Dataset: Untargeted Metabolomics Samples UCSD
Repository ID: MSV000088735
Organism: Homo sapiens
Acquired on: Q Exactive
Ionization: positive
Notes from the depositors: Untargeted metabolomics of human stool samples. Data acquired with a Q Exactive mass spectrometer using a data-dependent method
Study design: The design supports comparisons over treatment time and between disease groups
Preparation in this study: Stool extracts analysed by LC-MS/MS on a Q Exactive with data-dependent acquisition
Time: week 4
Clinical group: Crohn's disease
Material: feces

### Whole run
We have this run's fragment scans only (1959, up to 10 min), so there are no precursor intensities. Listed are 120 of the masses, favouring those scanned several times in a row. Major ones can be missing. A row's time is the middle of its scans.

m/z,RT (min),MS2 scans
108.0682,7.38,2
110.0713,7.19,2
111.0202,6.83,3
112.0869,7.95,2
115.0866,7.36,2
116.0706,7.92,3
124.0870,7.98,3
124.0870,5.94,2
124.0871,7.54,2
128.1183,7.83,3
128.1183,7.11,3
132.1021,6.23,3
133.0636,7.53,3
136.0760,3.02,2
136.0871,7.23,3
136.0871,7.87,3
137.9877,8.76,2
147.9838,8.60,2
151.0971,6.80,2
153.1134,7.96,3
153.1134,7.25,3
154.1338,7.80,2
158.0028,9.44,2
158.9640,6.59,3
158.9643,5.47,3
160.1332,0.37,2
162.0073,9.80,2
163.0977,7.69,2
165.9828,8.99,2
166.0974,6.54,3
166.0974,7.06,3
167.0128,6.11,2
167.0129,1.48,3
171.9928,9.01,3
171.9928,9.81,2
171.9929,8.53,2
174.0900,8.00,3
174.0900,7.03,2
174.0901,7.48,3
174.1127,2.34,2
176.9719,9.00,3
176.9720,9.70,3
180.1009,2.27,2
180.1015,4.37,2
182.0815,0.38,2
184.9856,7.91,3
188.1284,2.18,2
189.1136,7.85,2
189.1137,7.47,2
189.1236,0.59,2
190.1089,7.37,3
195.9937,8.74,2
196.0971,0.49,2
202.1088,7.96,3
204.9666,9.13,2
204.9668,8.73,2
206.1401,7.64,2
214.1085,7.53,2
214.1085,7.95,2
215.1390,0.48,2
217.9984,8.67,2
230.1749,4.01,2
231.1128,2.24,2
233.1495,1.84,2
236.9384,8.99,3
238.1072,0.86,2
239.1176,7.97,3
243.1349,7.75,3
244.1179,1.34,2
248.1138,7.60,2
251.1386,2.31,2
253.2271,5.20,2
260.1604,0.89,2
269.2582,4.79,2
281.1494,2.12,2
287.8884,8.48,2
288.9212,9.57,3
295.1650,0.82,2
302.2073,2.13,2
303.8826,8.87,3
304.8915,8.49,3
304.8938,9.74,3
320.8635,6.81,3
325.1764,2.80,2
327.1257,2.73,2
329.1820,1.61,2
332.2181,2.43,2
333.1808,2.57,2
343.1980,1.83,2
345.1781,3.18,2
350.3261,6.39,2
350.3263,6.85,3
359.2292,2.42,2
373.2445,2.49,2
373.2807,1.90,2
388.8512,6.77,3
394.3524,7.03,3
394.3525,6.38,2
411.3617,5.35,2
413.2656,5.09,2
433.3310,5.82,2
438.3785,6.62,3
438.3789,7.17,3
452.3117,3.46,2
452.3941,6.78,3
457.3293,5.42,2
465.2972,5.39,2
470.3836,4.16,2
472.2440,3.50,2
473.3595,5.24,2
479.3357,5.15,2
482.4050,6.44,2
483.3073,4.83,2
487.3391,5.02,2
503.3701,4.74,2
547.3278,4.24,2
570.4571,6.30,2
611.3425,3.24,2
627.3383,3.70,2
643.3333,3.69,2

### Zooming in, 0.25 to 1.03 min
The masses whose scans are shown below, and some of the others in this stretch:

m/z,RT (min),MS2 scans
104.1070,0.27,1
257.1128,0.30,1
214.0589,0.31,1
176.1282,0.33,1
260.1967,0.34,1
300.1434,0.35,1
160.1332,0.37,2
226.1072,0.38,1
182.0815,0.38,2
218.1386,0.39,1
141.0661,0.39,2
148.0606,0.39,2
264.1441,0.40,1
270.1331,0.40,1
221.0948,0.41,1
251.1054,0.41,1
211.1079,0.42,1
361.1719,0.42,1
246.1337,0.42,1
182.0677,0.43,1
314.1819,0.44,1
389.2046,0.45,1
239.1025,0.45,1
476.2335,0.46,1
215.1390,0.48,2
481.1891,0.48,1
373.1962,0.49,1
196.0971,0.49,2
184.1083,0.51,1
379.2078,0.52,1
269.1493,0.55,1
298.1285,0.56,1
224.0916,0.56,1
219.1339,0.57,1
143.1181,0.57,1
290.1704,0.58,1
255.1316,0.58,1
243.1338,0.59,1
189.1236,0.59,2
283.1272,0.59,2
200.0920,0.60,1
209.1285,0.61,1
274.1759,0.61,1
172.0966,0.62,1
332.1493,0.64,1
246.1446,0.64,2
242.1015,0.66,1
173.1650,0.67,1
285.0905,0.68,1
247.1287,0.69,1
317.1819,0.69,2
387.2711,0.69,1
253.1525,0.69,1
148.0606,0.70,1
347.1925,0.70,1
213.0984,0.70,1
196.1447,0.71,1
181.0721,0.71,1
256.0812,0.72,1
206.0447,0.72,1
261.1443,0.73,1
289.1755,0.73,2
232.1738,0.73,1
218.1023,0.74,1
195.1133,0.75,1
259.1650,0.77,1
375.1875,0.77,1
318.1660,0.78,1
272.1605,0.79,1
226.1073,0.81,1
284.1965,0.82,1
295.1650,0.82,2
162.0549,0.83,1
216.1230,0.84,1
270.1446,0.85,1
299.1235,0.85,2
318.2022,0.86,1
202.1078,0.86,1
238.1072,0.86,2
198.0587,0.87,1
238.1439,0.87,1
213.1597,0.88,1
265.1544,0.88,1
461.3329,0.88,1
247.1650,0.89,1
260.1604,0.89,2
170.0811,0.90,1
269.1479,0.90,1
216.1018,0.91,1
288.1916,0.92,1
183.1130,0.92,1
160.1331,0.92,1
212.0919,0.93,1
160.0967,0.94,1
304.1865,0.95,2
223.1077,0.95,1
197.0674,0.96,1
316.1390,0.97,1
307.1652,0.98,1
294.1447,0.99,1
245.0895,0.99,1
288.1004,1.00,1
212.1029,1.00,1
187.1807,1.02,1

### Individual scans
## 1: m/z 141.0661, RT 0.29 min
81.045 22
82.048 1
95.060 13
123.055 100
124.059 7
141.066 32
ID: [M+H]+ of C6H8N2O2; best candidate, uncertain: imidazole propionate, O=C(O)CCc1c[nH]cn1. (p = 0.53). Likely class: Azoles.
Candidates for C6H8N2O2 [M+H]+, with the chance of each: imidazole propionate, O=C(O)CCc1c[nH]cn1: 0.53; 2-(1,2-dihydropyrazin-2-yl)acetic acid, O=C(O)CC1C=NC=CN1: 0.05; none of these: 0.42
Assigned peaks: 141.066 = C6H9N2O2+ (precursor); 123.055 = C6H7N2O+ loss of H2O; 95.060 = C5H7N2+ loss of CH2O2; 81.045 = C4H5N2+ loss of C2H4O2

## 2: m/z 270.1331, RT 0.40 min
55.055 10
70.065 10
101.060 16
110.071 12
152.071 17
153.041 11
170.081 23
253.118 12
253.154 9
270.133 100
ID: Likely formula C13H19NO5 ([M+H]+, ion C13H20NO5+). (p = 0.87). Likely class: Phenols. This scan alone may not settle the call.
Assigned peaks: 270.133 = C13H20NO5+ (precursor); 170.081 = C8H12NO3+; 152.071 = C8H10NO2+; 101.060 = C5H9O2+; 70.065 = C4H8N+; 55.055 = C4H7+

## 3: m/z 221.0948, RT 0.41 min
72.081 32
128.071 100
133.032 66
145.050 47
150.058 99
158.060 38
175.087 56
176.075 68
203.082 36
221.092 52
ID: Candidate ion formulas, none certain: C8H17N2O3S+, score 0.74. If right, neutral C8H16N2O3S, [M+H]+. If C8H17N2O3S+: fragments: 176.075 C7H14NO2S+, 150.058 C5H12NO2S+, 133.032 C5H9O2S+, 128.071 C6H10NO2+, 72.081 C4H10N+. Mass differences fit CH3NO to 176.075.

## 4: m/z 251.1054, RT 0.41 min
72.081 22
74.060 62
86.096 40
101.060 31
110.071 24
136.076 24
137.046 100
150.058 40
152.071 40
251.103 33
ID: Ion formula C9H19N2O4S+; adduct and structure open. (p = 0.99). Likely class: Carboxylic acids and derivatives.
Assigned peaks: 152.071 = C8H10NO2+; 150.058 = C5H12NO2S+; 136.076 = C8H10NO+; 101.060 = C5H9O2+; 86.096 = C5H12N+; 74.060 = C3H8NO+; 72.081 = C4H10N+

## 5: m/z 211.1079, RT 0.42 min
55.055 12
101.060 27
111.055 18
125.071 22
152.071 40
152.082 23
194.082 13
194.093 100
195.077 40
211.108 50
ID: Tentative composition C10H15N2O3+. (p = 0.59).
Assigned peaks: 211.108 = C10H15N2O3+ (precursor); 195.077 = C9H11N2O3+ loss of CH4; 194.082 = C10H12NO3+ loss of NH3; 152.071 = C8H10NO2+ loss of C2H5NO; 125.071 = C6H9N2O+ loss of C4H6O2; 111.055 = C5H7N2O+; 101.060 = C5H9O2+; 55.055 = C4H7+

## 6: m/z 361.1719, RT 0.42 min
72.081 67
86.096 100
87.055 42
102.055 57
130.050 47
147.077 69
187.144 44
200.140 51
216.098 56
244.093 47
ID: Likely formula C14H24N4O7 ([M+H]+, ion C14H25N4O7+). (p = 0.97).
Candidates for C14H24N4O7 [M+H]+, with the chance of each: Glu-Val-Asn, CC(C)C(NC(=O)C(N)CCC(=O)O)C(=O)NC(CC(N)=O)C(=O)O: 0.09; Glu-Asn-Val, CC(C)C(NC(=O)C(CC(N)=O)NC(=O)C(N)CCC(=O)O)C(=O)O: 0.03; none of these: 0.88
Assigned peaks: 244.093 = C9H14N3O5+; 216.098 = C8H14N3O4+; 200.140 = C9H18N3O2+; 187.144 = C9H19N2O2+; 147.077 = C5H11N2O3+; 130.050 = C5H8NO3+; 102.055 = C4H8NO2+; 87.055 = C3H7N2O+; 86.096 = C5H12N+; 72.081 = C4H10N+

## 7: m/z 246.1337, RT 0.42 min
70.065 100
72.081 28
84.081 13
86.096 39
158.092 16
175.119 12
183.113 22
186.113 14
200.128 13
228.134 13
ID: Likely formula C11H19NO5 ([M+H]+, ion C11H20NO5+). (p = 0.80). Likely class: Carboxylic acids and derivatives.
Assigned peaks: 200.128 = C10H18NO3+ loss of CH2O2; 186.113 = C9H16NO3+ loss of C2H4O2; 86.096 = C5H12N+; 84.081 = C5H10N+; 72.081 = C4H10N+; 70.065 = C4H8N+

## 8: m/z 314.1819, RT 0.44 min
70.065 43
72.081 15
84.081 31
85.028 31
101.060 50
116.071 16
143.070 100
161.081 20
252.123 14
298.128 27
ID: Tentative composition C12H28NO8+. (p = 0.81).
Assigned peaks: 161.081 = C7H13O4+; 143.070 = C7H11O3+; 101.060 = C5H9O2+; 85.028 = C4H5O2+

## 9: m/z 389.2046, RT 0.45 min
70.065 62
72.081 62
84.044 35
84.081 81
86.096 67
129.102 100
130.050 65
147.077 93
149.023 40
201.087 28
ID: Candidate ion formulas, none certain: C19H30N2NaO5+, score 0.42. Small ions: 147.077 C5H11N2O3+, 130.050 C5H8NO3+, 129.102 C6H13N2O+, 86.096 C5H12N+, 84.081 C5H10N+, 84.044 C4H6NO+, 72.081 C4H10N+, 70.065 C4H8N+.

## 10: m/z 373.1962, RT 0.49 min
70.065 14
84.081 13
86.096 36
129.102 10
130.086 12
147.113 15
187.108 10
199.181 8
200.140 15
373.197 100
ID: Small ions: 147.113 C6H15N2O2+, 130.086 C6H12NO2+, 129.102 C6H13N2O+, 86.096 C5H12N+, 84.081 C5H10N+, 70.065 C4H8N+.

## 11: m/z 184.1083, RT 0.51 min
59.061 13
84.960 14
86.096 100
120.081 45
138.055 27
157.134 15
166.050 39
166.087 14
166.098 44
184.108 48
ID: Candidate ion formulas, none certain: C8H14N3O2+, score 0.70. If right, neutral C8H13N3O2, [M+H]+. If C8H14N3O2+: fragment formulas: 166.098 C8H12N3O+, 138.055 C7H8NO2+, 86.096 C5H12N+, 59.061 C2H7N2+. Mass differences fit H2O to 166.098.

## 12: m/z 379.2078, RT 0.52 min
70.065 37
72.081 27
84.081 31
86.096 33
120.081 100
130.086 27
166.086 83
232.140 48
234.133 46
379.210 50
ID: Likely formula C16H30N2O8 ([M+H]+, ion C16H31N2O8+). (p = 0.88). Likely class: Carboxylic acids and derivatives. This scan alone may not settle the call.
Candidates for C16H30N2O8 [M+H]+, with the chance of each: CC(C)C(NC(=O)C(NCC(=O)C(O)C(O)C(O)CO)C(C)C)C(=O)O (in silico): 0.10; CC(C)C(NC(=O)C(NCC1(O)OC(CO)C(O)C1O)C(C)C)C(=O)O (in silico): 0.03; none of these: 0.87
Assigned peaks: 379.210 = C16H31N2O8+ (precursor); 234.133 = C10H20NO5+; 166.086 = C9H12NO2+; 130.086 = C6H12NO2+; 120.081 = C8H10N+; 86.096 = C5H12N+; 84.081 = C5H10N+; 72.081 = C4H10N+; 70.065 = C4H8N+

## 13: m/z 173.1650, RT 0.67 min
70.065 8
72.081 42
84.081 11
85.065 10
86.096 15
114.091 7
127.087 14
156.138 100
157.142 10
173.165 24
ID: Likely formula C9H20N2O ([M+H]+, ion C9H21N2O+). (p = 0.95). Likely class: Carboximidic acids and derivatives.
Assigned peaks: 173.165 = C9H21N2O+ (precursor); 156.138 = C9H18NO+ loss of NH3; 114.091 = C6H12NO+ loss of C3H9N; 86.096 = C5H12N+ loss of C4H9NO; 85.065 = C5H9O+ loss of C4H12N2; 84.081 = C5H10N+ loss of C4H11NO; 72.081 = C4H10N+; 70.065 = C4H8N+

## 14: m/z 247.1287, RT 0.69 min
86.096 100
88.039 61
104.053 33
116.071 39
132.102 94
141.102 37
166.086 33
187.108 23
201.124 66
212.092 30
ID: aspartylleucine, C10H18N2O5, [M+H]+, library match (level 2). SMILES CC(C)CC(NC(=O)C(N)CC(=O)O)C(=O)O A positional isomer or stereoisomer could give the same spectrum. Compound class: Organic acids and derivatives / Carboxylic acids and derivatives.
Assigned peaks: 212.092 = C10H14NO4+ loss of H2O + NH3; 201.124 = C9H17N2O3+ loss of CH2O2; 187.108 = C8H15N2O3+ loss of C2H4O2; 166.086 = C9H12NO2+; 141.102 = C7H13N2O+; 132.102 = C6H14NO2+; 116.071 = C5H10NO2+; 88.039 = C3H6NO2+; 86.096 = C5H12N+

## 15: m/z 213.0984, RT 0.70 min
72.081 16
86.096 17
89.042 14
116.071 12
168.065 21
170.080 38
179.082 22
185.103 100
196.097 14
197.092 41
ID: Likely formula C8H12N4O3 ([M+H]+, ion C8H13N4O3+). (p = 0.90).
Candidates for C8H12N4O3 [M+H]+, with the chance of each: CN(C=O)c1c(N)n(C)c(=O)n(C)c1=O: 0.48; none of these: 0.52
Assigned peaks: 185.103 = C7H13N4O2+ loss of CO; 170.080 = C6H10N4O2+•; 116.071 = C5H10NO2+ loss of C3H3N3O; 86.096 = C5H12N+; 72.081 = C4H10N+

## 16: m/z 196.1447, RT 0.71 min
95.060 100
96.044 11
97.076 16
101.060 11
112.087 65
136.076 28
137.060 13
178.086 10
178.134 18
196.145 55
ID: Likely formula C10H17N3O ([M+H]+, ion C10H18N3O+). (p = 0.97). Likely class: Fatty Acyls.
Assigned peaks: 196.145 = C10H18N3O+ (precursor); 178.134 = C10H16N3+ loss of H2O; 136.076 = C8H10NO+ loss of C2H8N2; 112.087 = C5H10N3+ loss of C5H8O; 97.076 = C5H9N2+ loss of C5H9NO; 96.044 = C5H6NO+; 95.060 = C5H7N2+

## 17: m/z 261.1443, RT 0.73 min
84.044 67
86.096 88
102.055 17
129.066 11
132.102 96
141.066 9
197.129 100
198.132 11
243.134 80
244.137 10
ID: Likely formula C11H20N2O5 ([M+H]+, ion C11H21N2O5+). (p = 0.98). Likely class: Carboxylic acids and derivatives.
Candidates for C11H20N2O5 [M+H]+, with the chance of each: glutamylisoleucine, CCC(C)C(NC(=O)C(N)CCC(=O)O)C(=O)O: 0.43; Glu-Leu, CC(C)CC(NC(=O)C(N)CCC(=O)O)C(=O)O: 0.03; gamma-Glu-Ile, CCC(C)C(NC(=O)CCC(N)C(=O)O)C(=O)O: 0.03; none of these: 0.51
Assigned peaks: 243.134 = C11H19N2O4+ loss of H2O; 197.129 = C10H17N2O2+ loss of CH2O2 + H2O; 141.066 = C6H9N2O2+; 132.102 = C6H14NO2+; 129.066 = C5H9N2O2+; 102.055 = C4H8NO2+; 86.096 = C5H12N+; 84.044 = C4H6NO+

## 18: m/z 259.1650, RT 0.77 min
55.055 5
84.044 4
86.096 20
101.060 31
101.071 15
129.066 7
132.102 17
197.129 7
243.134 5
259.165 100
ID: Ion formula C12H23N2O4+; adduct and structure open. (p = 0.99). Likely class: Carboxylic acids and derivatives.
Assigned peaks: 259.165 = C12H23N2O4+ (precursor); 243.134 = C11H19N2O4+ loss of CH4; 197.129 = C10H17N2O2+ loss of C2H6O2; 132.102 = C6H14NO2+; 129.066 = C5H9N2O2+; 101.071 = C4H9N2O+; 101.060 = C5H9O2+; 86.096 = C5H12N+; 84.044 = C4H6NO+; 55.055 = C4H7+

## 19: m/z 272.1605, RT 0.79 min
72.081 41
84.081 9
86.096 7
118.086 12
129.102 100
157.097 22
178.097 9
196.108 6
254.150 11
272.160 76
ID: Likely formula C12H21N3O4 ([M+H]+, ion C12H22N3O4+). (p = 0.82).
Assigned peaks: 272.160 = C12H22N3O4+ (precursor); 254.150 = C12H20N3O3+ loss of H2O; 196.108 = C9H14N3O2+ loss of C3H8O2; 178.097 = C9H12N3O+; 157.097 = C7H13N2O2+; 129.102 = C6H13N2O+; 118.086 = C5H12NO2+; 86.096 = C5H12N+; 84.081 = C5H10N+; 72.081 = C4H10N+

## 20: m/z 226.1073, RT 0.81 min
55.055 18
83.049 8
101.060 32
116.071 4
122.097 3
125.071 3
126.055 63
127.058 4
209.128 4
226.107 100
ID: Likely formula C11H15NO4 ([M+H]+, ion C11H16NO4+). (p = 0.92).
Candidates for C11H15NO4 [M+H]+, with the chance of each: 5-(3-hydroxy-2-methyl-4-oxo-1-pyridinyl)pentanoic acid, Cc1c(O)c(=O)ccn1CCCCC(=O)O: 0.17; Cc1cc(O)cc(=O)n1CCCCC(=O)O (in silico): 0.06; none of these: 0.77
Assigned peaks: 226.107 = C11H16NO4+ (precursor); 126.055 = C6H8NO2+; 122.097 = C8H12N+; 116.071 = C5H10NO2+; 101.060 = C5H9O2+; 83.049 = C5H7O+; 55.055 = C4H7+

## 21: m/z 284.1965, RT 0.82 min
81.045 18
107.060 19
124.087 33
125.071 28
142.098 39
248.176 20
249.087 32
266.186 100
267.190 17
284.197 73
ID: Likely formula C14H25N3O3 ([M+H]+, ion C14H26N3O3+). (p = 0.87).
Candidates for C14H25N3O3 [M+H]+, with the chance of each: CCCCCC(O)CC(=O)NC(CO)Cc1cnc[nH]1 (in silico): 0.06; O=C(CCCCCCCO)NC(CO)Cc1cnc[nH]1 (in silico): 0.03; CCC(O)CCCCC(=O)NC(CO)Cc1cnc[nH]1 (in silico): 0.03; none of these: 0.88
Assigned peaks: 284.197 = C14H26N3O3+ (precursor); 266.186 = C14H24N3O2+ loss of H2O; 248.176 = C14H22N3O+ loss of 2 H2O; 142.098 = C6H12N3O+; 125.071 = C6H9N2O+; 124.087 = C6H10N3+; 107.060 = C6H7N2+; 81.045 = C4H5N2+

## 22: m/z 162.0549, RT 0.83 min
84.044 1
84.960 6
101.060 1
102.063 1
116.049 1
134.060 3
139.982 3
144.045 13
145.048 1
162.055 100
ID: Likely formula C9H7NO2 ([M+H]+, ion C9H8NO2+). (p = 0.96).
Assigned peaks: 162.055 = C9H8NO2+ (precursor); 144.045 = C9H6NO+ loss of H2O; 134.060 = C8H8NO+ loss of CO; 116.049 = C8H6N+ loss of CH2O2

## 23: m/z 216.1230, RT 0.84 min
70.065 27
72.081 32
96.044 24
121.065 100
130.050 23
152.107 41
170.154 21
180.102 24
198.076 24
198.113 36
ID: Likely formula C10H17NO4 ([M+H]+, ion C10H18NO4+). (p = 0.96).
Assigned peaks: 198.113 = C10H16NO3+ loss of H2O; 180.102 = C10H14NO2+ loss of 2 H2O; 152.107 = C9H14NO+ loss of CH2O2 + H2O; 130.050 = C5H8NO3+ loss of C5H10O; 121.065 = C8H9O+; 96.044 = C5H6NO+; 72.081 = C4H10N+; 70.065 = C4H8N+

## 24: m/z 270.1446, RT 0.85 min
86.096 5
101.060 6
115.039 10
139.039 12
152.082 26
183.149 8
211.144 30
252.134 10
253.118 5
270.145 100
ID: Tentative composition C12H20N3O4+. (p = 0.77).
Assigned peaks: 270.145 = C12H20N3O4+ (precursor); 253.118 = C12H17N2O4+ loss of NH3; 252.134 = C12H18N3O3+ loss of H2O; 211.144 = C11H19N2O2+ loss of CHNO2; 183.149 = C10H19N2O+ loss of C2HNO3; 152.082 = C7H10N3O+; 139.039 = C7H7O3+; 115.039 = C5H7O3+; 101.060 = C5H9O2+; 86.096 = C5H12N+

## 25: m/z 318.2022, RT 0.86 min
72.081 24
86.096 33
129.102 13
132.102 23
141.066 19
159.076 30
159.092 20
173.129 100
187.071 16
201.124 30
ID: Likely formula C14H27N3O5 ([M+H]+, ion C14H28N3O5+). (p = 0.98). Likely class: Polypeptides.
Candidates for C14H27N3O5 [M+H]+, with the chance of each: Thr-Val-Val, CC(C)C(NC(=O)C(NC(=O)C(N)C(C)O)C(C)C)C(=O)O: 0.16; Ser-Leu-Val, CC(C)CC(NC(=O)C(N)CO)C(=O)NC(C(=O)O)C(C)C: 0.03; none of these: 0.81
Assigned peaks: 201.124 = C9H17N2O3+; 187.071 = C7H11N2O4+; 173.129 = C8H17N2O2+; 159.092 = C10H11N2+; 159.076 = C6H11N2O3+; 141.066 = C6H9N2O2+; 132.102 = C6H14NO2+; 129.102 = C6H13N2O+; 86.096 = C5H12N+; 72.081 = C4H10N+

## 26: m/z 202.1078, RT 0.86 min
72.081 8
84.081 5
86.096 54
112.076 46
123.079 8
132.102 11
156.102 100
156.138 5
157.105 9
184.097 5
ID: Ion formula C9H16NO4+; adduct and structure open. (p = 0.99). Likely class: Carboxylic acids and derivatives.
Assigned peaks: 184.097 = C9H14NO3+ loss of H2O; 156.102 = C8H14NO2+ loss of CH2O2; 132.102 = C6H14NO2+ loss of C3H2O2; 112.076 = C6H10NO+ loss of C3H6O3; 86.096 = C5H12N+; 84.081 = C5H10N+; 72.081 = C4H10N+

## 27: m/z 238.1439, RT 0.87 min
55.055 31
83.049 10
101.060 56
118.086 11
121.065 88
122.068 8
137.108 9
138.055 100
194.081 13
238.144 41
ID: Ion formula C13H20NO3+; adduct and structure open. (p = 0.99).
Assigned peaks: 238.144 = C13H20NO3+ (precursor); 194.081 = C10H12NO3+ loss of C3H8; 138.055 = C7H8NO2+; 121.065 = C8H9O+; 118.086 = C5H12NO2+; 101.060 = C5H9O2+; 83.049 = C5H7O+; 55.055 = C4H7+

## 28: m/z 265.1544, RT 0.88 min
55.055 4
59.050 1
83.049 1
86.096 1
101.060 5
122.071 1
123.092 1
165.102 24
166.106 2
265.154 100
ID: Ion formula C14H21N2O3+; adduct and structure open. (p = 0.99).
Assigned peaks: 265.154 = C14H21N2O3+ (precursor); 165.102 = C9H13N2O+; 123.092 = C7H11N2+; 101.060 = C5H9O2+; 86.096 = C5H12N+; 83.049 = C5H7O+; 55.055 = C4H7+

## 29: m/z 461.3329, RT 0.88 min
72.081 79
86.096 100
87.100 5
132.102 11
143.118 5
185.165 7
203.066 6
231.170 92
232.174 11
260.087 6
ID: Ion formula C22H45N4O6+; adduct and structure open. (p = 0.98). Likely class: Carboxylic acids and derivatives.
Assigned peaks: 231.170 = C11H23N2O3+; 203.066 = C7H11N2O5+; 185.165 = C10H21N2O+; 143.118 = C7H15N2O+; 132.102 = C6H14NO2+; 86.096 = C5H12N+; 72.081 = C4H10N+

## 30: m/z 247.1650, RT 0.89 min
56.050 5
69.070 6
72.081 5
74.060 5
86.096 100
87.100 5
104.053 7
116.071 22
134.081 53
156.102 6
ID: Ion formula C11H23N2O4+; adduct and structure open. (p = 1.00). Likely class: Carboxylic acids and derivatives.
Assigned peaks: 156.102 = C8H14NO2+ loss of C3H9NO2; 134.081 = C5H12NO3+; 116.071 = C5H10NO2+; 86.096 = C5H12N+; 74.060 = C3H8NO+; 72.081 = C4H10N+; 69.070 = C5H9+; 56.050 = C3H6N+

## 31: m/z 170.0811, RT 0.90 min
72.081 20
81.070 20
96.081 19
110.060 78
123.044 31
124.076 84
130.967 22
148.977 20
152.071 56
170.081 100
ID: Ion formula C8H12NO3+; adduct and structure open. (p = 0.99).
Assigned peaks: 170.081 = C8H12NO3+ (precursor); 152.071 = C8H10NO2+ loss of H2O; 124.076 = C7H10NO+ loss of CH2O2; 123.044 = C7H7O2+ loss of CH5NO; 110.060 = C6H8NO+ loss of C2H4O2; 96.081 = C6H10N+ loss of C2H2O3; 81.070 = C6H9+ loss of C2H3NO3; 72.081 = C4H10N+ loss of C4H2O3

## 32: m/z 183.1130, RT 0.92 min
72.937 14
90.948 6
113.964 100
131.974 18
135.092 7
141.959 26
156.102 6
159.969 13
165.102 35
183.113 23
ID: Tentative composition C9H15N2O2+. May be an in-source fragment. Much of the strong signal is not assigned to this ion.

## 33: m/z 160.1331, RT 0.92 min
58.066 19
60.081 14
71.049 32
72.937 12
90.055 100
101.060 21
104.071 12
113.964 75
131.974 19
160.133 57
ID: Ion formula C8H18NO2+; adduct and structure open. (p = 0.95).
Assigned peaks: 160.133 = C8H18NO2+ (precursor); 104.071 = C4H10NO2+ loss of C4H8; 101.060 = C5H9O2+ loss of C3H9N; 90.055 = C3H8NO2+ loss of C5H10; 71.049 = C4H7O+ loss of C4H11NO; 60.081 = C3H10N+; 58.066 = C3H8N+

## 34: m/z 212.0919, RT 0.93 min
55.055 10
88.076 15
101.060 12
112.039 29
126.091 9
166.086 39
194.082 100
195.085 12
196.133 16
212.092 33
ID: Likely formula C10H13NO4 ([M+H]+, ion C10H14NO4+). (p = 0.92).
Assigned peaks: 212.092 = C10H14NO4+ (precursor); 194.082 = C10H12NO3+ loss of H2O; 166.086 = C9H12NO2+ loss of CH2O2; 126.091 = C7H12NO+ loss of C3H2O3; 112.039 = C5H6NO2+; 101.060 = C5H9O2+; 88.076 = C4H10NO+; 55.055 = C4H7+

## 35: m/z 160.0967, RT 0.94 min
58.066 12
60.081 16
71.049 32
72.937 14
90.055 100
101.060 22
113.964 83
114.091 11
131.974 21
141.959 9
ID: Likely formula C7H13NO3 ([M+H]+, ion C7H14NO3+). (p = 0.92).
Assigned peaks: 114.091 = C6H12NO+ loss of CH2O2; 101.060 = C5H9O2+ loss of C2H5NO; 90.055 = C3H8NO2+ loss of C4H6O; 71.049 = C4H7O+ loss of C3H7NO2; 60.081 = C3H10N+; 58.066 = C3H8N+

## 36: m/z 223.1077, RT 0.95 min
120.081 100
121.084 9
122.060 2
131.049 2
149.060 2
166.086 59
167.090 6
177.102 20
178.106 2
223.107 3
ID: Level 2: Glycyl-L-phenylalanine | C11H14N2O3 | [M+H]+ | OC(=O)C(Cc1ccccc1)NC(=O)CN A positional isomer or stereoisomer could give the same spectrum. Compound class: Carboxylic acids and derivatives.
Assigned peaks: 223.107 = C11H15N2O3+ (precursor); 177.102 = C10H13N2O+ loss of CH2O2; 166.086 = C9H12NO2+ (*NC(Cc1ccccc1)C(=O)O); 149.060 = C9H9O2+ (*C(Cc1ccccc1)C(=O)O); 131.049 = C9H7O+ loss of C2H8N2O2; 120.081 = C8H10N+ phenylalanine immonium

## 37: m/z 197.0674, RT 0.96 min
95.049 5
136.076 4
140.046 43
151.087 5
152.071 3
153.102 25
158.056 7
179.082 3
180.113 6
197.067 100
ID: Likely formula C7H8N4O3 ([M+H]+, ion C7H9N4O3+). (p = 0.92). Likely class: Imidazopyrimidines.
Candidates for C7H8N4O3 [M+H]+, with the chance of each: 1,7-dimethyluric acid, Cn1c(=O)[nH]c2[nH]c(=O)n(C)c2c1=O: 0.36; 1,3-dimethyluric acid, Cn1c(=O)c2[nH]c(=O)[nH]c2n(C)c1=O: 0.05; 1,9-dimethyluric acid, Cn1c(=O)[nH]c2c([nH]c(=O)n2C)c1=O: 0.04; none of these: 0.55
Assigned peaks: 197.067 = C7H9N4O3+ (precursor); 158.056 = C5H8N3O3+ loss of C2HN; 140.046 = C5H6N3O2+ loss of C2H3NO

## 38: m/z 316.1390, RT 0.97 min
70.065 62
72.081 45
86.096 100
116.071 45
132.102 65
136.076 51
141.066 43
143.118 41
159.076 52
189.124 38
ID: Mass differences fit C6H12O6 to 136.076. Small ions: 159.076 C6H11N2O3+, 143.118 C7H15N2O+, 141.066 C6H9N2O2+, 136.076 C8H10NO+, 132.102 C6H14NO2+, 116.071 C5H10NO2+, 86.096 C5H12N+, 72.081 C4H10N+, 70.065 C4H8N+.

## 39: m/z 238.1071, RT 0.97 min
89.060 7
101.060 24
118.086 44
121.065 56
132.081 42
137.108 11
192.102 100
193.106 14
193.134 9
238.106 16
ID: Likely formula C12H15NO4 ([M+H]+, ion C12H16NO4+). (p = 0.94).
Assigned peaks: 238.106 = C12H16NO4+ (precursor); 192.102 = C11H14NO2+ loss of CH2O2; 132.081 = C9H10N+; 121.065 = C8H9O+; 118.086 = C5H12NO2+; 101.060 = C5H9O2+; 89.060 = C4H9O2+

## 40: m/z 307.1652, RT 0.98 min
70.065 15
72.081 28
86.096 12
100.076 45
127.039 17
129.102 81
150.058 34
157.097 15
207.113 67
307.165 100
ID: Tentative composition C16H23N2O4+. This scan alone may not settle the call. (p = 0.62).
Assigned peaks: 307.165 = C16H23N2O4+ (precursor); 207.113 = C11H15N2O2+; 157.097 = C7H13N2O2+; 129.102 = C6H13N2O+; 127.039 = C6H7O3+; 100.076 = C5H10NO+; 86.096 = C5H12N+; 72.081 = C4H10N+; 70.065 = C4H8N+

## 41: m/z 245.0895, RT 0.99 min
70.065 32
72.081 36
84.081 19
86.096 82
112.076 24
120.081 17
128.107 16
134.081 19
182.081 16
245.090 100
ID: Elutes with scan 36, and the two masses fit one molecule, C11H14N2O3, as [M+H]+ there and [M+Na]+ here. So this ion is probably C11H14N2NaO3+.
Assigned peaks: 245.090 = C11H14N2NaO3+ (precursor); 182.081 = C9H12NO3+ loss of C2H2NNa; 134.081 = C5H12NO3+; 120.081 = C8H10N+; 112.076 = C6H10NO+; 86.096 = C5H12N+; 84.081 = C5H10N+; 72.081 = C4H10N+; 70.065 = C4H8N+

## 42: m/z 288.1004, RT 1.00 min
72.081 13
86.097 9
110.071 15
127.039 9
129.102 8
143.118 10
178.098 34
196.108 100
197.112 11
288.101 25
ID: Small ions: 143.118 C7H15N2O+, 129.102 C6H13N2O+, 127.039 C6H7O3+, 110.071 C5H8N3+, 86.097 C5H12N+, 72.081 C4H10N+.

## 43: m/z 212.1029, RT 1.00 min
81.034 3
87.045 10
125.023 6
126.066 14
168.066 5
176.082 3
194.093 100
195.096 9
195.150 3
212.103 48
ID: Likely formula C9H13N3O3 ([M+H]+, ion C9H14N3O3+). (p = 0.98). Likely class: Carboxylic acids and derivatives.
Assigned peaks: 212.103 = C9H14N3O3+ (precursor); 194.093 = C9H12N3O2+ loss of H2O; 168.066 = C8H10NO3+ loss of CH4N2; 126.066 = C5H8N3O+ loss of C4H6O2; 125.023 = C6H5O3+ loss of C3H9N3; 87.045 = C4H7O2+

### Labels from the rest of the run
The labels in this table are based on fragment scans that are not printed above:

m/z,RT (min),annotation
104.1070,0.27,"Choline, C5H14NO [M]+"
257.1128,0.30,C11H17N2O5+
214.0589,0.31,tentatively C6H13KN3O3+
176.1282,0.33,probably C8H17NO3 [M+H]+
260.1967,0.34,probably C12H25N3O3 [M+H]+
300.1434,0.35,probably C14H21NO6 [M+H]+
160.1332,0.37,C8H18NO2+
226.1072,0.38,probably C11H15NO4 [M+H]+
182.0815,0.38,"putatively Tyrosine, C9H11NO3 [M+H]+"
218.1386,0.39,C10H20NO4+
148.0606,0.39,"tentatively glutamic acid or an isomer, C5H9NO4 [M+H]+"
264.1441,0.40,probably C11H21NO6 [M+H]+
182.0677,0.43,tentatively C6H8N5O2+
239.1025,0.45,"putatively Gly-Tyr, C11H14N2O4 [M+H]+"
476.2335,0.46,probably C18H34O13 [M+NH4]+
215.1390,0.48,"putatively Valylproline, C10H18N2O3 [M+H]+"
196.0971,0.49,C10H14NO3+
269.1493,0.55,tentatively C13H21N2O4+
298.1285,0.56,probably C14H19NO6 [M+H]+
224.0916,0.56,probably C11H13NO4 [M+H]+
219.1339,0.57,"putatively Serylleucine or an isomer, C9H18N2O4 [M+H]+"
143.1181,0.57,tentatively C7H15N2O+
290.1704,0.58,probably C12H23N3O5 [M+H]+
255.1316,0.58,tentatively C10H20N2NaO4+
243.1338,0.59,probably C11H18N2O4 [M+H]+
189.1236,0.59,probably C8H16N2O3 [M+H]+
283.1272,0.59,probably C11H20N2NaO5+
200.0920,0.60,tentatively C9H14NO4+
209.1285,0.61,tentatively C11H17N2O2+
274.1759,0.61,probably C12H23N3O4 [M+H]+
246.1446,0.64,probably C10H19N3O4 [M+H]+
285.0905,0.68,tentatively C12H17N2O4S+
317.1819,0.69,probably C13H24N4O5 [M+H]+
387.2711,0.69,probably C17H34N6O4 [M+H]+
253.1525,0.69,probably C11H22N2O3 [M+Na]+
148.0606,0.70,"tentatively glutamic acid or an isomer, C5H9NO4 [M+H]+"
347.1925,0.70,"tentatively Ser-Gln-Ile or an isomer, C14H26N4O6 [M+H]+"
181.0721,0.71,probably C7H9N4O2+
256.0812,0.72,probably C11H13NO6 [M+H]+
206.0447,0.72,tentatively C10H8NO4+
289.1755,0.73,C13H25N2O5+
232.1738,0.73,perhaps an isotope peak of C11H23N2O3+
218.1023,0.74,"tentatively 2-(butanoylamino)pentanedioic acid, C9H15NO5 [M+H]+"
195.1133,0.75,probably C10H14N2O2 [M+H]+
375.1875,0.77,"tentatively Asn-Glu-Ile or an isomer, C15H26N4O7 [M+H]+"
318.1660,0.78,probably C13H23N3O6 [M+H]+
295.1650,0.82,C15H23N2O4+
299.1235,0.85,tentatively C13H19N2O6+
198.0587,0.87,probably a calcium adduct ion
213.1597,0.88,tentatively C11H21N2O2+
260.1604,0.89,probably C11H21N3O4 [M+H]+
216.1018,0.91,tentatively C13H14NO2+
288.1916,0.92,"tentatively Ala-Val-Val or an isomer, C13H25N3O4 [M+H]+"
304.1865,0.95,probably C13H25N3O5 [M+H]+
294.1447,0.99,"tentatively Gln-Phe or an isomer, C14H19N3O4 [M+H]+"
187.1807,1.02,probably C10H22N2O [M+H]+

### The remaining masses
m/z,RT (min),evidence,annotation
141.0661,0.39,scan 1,"tentatively imidazole propionate, C6H8N2O2 [M+H]+"
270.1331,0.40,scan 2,probably C13H19NO5 [M+H]+
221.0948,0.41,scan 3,no label
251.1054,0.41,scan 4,C9H19N2O4S+
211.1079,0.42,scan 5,tentatively C10H15N2O3+
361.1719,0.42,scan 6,probably C14H24N4O7 [M+H]+
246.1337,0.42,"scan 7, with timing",probably [M+H-H2O]+ of the molecule that gives 264.1441 (C11H21NO6)
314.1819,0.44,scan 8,tentatively C12H28NO8+
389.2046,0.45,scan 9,no label
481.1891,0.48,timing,probably [M+Na]+ of the molecule that gives 476.2335 (C18H34O13)
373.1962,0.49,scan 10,no label
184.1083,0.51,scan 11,no label
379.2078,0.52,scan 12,probably C16H30N2O8 [M+H]+
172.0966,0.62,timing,probably [M+H-NH3]+ of the molecule that gives 189.1236 (C8H16N2O3)
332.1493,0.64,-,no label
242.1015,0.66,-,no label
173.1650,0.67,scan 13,probably C9H20N2O [M+H]+
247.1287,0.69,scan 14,"putatively aspartylleucine or an isomer, C10H18N2O5 [M+H]+"
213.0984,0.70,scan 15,probably C8H12N4O3 [M+H]+
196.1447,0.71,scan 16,probably C10H17N3O [M+H]+
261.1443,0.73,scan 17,probably C11H20N2O5 [M+H]+
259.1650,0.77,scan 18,C12H23N2O4+
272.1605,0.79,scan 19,probably C12H21N3O4 [M+H]+
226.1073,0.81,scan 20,probably C11H15NO4 [M+H]+
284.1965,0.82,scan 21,probably C14H25N3O3 [M+H]+
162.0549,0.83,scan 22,probably C9H7NO2 [M+H]+
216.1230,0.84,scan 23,probably C10H17NO4 [M+H]+
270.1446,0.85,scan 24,tentatively C12H20N3O4+
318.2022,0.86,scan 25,probably C14H27N3O5 [M+H]+
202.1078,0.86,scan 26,C9H16NO4+
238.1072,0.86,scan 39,probably C12H15NO4 [M+H]+
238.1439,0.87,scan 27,C13H20NO3+
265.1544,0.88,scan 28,C14H21N2O3+
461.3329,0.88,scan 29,C22H45N4O6+
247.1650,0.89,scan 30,C11H23N2O4+
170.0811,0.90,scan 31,C8H12NO3+
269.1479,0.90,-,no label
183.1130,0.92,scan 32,tentatively C9H15N2O2+ (the spectrum may be mixed)
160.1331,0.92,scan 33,C8H18NO2+
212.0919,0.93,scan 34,probably C10H13NO4 [M+H]+
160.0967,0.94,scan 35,probably C7H13NO3 [M+H]+
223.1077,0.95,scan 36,"putatively Glycyl-L-phenylalanine, C11H14N2O3 [M+H]+"
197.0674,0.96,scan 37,probably C7H8N4O3 [M+H]+
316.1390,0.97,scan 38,no label
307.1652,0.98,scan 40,tentatively C16H23N2O4+
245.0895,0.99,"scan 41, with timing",probably [M+Na]+ of the molecule that gives 223.1077 (putatively Glycyl-L-phenylalanine)
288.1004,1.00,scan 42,no label
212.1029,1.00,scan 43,probably C9H13N3O3 [M+H]+

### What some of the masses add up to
- At 0.40 min, 2 masses probably come from one molecule, C11H21NO6: 264.1441 [M+H]+ and 246.1337 [M+H-H2O]+.
- At 0.46 min, 2 masses probably come from one molecule, C18H34O13: 476.2335 [M+NH4]+ and 481.1891 [M+Na]+.
- At 0.59 min, 2 masses probably come from one molecule, C8H16N2O3: 189.1236 [M+H]+ and 172.0966 [M+H-NH3]+.
- At 0.95 min, 2 masses probably come from one molecule, putatively Glycyl-L-phenylalanine (C11H14N2O3): 223.1077 [M+H]+ and 245.0895 [M+Na]+.